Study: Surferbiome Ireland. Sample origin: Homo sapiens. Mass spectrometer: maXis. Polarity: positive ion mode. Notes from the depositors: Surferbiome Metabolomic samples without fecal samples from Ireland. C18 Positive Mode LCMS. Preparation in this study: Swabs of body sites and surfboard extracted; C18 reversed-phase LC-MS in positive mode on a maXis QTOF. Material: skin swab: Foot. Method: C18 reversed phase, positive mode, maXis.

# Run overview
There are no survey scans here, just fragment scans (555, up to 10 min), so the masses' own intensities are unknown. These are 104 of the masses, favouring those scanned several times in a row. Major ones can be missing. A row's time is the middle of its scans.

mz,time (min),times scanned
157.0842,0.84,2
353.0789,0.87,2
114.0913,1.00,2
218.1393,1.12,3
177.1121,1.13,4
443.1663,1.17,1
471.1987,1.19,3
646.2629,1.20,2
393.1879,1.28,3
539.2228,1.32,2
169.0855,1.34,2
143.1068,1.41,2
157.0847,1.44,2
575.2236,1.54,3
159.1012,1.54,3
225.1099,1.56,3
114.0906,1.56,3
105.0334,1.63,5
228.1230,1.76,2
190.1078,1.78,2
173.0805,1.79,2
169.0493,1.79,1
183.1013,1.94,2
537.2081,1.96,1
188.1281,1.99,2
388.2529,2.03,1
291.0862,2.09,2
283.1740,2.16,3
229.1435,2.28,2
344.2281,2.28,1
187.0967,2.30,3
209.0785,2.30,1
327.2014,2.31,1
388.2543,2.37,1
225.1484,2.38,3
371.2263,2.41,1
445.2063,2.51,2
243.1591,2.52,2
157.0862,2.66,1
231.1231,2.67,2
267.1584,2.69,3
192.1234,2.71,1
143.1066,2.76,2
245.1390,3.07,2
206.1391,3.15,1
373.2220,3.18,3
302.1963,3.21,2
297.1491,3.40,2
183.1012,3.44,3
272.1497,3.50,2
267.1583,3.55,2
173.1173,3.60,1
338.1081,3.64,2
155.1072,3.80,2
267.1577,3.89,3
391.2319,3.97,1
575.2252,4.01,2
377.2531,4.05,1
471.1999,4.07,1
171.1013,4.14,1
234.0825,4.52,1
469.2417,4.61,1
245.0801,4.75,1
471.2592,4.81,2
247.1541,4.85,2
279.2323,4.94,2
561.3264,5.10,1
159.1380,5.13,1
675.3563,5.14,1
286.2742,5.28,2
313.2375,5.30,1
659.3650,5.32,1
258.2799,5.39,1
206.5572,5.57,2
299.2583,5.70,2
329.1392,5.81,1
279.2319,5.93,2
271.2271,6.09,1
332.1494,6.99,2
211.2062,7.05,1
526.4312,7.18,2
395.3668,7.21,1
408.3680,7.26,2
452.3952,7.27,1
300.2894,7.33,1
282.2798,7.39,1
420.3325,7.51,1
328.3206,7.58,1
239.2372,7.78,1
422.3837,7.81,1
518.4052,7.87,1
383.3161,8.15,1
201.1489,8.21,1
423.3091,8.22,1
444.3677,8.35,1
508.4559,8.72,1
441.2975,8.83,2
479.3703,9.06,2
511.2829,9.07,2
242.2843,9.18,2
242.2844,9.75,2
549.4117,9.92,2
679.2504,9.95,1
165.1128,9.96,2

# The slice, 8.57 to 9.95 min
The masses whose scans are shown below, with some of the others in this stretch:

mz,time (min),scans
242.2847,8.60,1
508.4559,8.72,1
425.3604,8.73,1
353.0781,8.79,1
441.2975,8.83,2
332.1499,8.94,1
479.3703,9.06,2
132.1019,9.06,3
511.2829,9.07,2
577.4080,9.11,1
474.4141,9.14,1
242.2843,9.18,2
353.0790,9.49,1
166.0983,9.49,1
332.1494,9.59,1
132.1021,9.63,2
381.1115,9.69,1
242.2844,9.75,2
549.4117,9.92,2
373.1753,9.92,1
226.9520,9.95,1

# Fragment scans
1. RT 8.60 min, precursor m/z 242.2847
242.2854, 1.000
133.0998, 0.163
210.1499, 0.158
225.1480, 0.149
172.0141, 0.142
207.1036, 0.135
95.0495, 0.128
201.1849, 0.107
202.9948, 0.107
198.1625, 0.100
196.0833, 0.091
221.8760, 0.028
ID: The ion is C16H36N+.

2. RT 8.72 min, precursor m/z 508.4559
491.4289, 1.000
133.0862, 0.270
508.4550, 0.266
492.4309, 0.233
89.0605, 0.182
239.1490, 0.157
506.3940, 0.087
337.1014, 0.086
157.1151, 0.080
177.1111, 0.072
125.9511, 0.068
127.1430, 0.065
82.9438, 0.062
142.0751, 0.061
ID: Ion C28H62NO6+, likely [M+NH4]+ of C28H58O6; structure open. This scan alone may not settle the call.
Possible structures for C28H58O6 [M+NH4]+ (probability): 2-[2-[2-[2-(2-octadecoxyethoxy)ethoxy]ethoxy]ethoxy]ethanol, CCCCCCCCCCCCCCCCCCOCCOCCOCCOCCOCCO (0.36); other (0.64)
Peak assignments: m/z 508.4550 precursor; m/z 491.4289 C28H59O6+ loss of NH3; m/z 239.1490 C10H23O6+

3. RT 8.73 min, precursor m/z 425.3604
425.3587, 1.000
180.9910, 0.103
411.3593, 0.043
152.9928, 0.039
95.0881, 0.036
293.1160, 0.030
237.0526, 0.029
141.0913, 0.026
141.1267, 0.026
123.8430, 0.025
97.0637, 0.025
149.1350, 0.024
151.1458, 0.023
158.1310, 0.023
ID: Best ion formula, uncertain: C24H50NaO4+. Another ion of the same compound would help confirm this.

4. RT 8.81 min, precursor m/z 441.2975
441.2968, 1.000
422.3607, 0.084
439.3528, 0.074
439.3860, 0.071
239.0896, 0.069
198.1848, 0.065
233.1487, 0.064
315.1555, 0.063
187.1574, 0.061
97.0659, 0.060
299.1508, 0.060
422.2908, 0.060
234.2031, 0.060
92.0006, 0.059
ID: Best ion formula, uncertain: C26H42NaO4+. Another ion of the same compound would help confirm this.

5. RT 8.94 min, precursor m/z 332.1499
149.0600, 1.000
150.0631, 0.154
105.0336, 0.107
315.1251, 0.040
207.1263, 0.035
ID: Best ion formula, uncertain: C18H22NO5+. Another ion of the same compound would help confirm this.
Peak assignments: m/z 149.0600 C9H9O2+; m/z 105.0336 C7H5O+

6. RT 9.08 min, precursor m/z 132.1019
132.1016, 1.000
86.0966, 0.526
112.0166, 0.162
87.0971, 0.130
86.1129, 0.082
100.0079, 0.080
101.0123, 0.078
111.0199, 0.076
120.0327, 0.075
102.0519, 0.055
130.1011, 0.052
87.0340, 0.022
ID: Ion C6H14NO2+, likely [M+H]+ of C6H13NO2; structure open.

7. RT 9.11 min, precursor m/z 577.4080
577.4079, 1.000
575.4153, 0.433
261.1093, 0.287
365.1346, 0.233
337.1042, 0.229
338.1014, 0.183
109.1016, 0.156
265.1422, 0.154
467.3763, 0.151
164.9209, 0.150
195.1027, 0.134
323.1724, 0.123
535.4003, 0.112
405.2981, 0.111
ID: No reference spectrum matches. Formula: undetermined. Small ions: 109.1016 C8H13+.

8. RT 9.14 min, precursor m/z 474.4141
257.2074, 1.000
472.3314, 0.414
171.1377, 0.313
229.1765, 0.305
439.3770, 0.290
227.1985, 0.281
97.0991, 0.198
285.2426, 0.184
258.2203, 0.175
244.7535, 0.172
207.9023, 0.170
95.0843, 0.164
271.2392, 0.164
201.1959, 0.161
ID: Best ion formula, uncertain: C27H56NO5+. This scan alone may not settle the call. Some main peaks are unassigned, so the spectrum may be mixed.

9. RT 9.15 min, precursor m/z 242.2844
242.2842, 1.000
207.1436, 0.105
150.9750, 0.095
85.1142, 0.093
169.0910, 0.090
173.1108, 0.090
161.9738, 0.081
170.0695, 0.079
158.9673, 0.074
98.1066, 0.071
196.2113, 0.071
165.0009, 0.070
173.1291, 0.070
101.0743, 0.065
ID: Best ion formula, uncertain: C16H36N+.

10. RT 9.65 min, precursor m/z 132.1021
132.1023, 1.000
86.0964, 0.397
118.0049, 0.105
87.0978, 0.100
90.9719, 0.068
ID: Ion C6H14NO2+, likely [M+H]+ of C6H13NO2; structure open. Likely class: Carboxylic acids and derivatives.
Possible structures for C6H13NO2 [M+H]+ (probability): Leucine, CC(C)CC(N)C(=O)O (0.26); Isoleucine, CCC(C)C(N)C(=O)O (0.04); other (0.70)
Peak assignments: m/z 132.1023 precursor; m/z 86.0964 C5H12N+ loss of CH2O2

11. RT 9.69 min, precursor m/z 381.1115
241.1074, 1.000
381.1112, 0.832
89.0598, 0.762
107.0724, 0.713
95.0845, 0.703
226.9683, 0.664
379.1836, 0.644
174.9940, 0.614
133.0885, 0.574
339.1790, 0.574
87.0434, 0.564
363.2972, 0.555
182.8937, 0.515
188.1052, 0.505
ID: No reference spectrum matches. Formula: undetermined. Small ions: 89.0598 C4H9O2+, 87.0434 C4H7O2+. Possible markers: 89.0598 (polyethylene glycol unit).

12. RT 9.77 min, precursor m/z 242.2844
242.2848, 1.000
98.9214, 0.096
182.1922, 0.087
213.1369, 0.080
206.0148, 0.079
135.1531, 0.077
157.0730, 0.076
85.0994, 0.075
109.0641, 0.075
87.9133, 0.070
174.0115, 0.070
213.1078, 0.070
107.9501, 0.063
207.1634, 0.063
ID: Best ion formula, uncertain: C16H36N+.

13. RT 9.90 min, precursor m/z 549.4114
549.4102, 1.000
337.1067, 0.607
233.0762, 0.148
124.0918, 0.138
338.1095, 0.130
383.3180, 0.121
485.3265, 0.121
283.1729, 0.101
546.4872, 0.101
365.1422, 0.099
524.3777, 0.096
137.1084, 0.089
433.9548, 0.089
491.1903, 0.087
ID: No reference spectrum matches. Formula: undetermined. Small ions: 137.1084 C8H13N2+.

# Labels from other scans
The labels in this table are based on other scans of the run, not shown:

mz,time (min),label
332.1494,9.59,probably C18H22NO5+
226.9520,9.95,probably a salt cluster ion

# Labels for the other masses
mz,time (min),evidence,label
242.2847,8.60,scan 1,probably C16H36N+
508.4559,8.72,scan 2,probably C28H58O6 [M+NH4]+
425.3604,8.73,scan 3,tentatively C24H50NaO4+
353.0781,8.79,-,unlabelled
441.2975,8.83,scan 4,tentatively C26H42NaO4+
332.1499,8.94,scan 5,tentatively C18H22NO5+
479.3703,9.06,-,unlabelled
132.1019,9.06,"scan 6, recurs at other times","probably C6H13NO2 [M+H]+ (perhaps background, or a peak's tail)"
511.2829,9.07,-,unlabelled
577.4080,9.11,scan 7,unlabelled
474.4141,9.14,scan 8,tentatively C27H56NO5+ (the spectrum may be mixed)
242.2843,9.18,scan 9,tentatively C16H36N+
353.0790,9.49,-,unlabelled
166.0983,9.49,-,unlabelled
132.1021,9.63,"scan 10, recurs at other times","probably C6H13NO2 [M+H]+ (perhaps background, or a peak's tail)"
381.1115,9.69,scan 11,unlabelled
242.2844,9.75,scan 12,tentatively C16H36N+
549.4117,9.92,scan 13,unlabelled
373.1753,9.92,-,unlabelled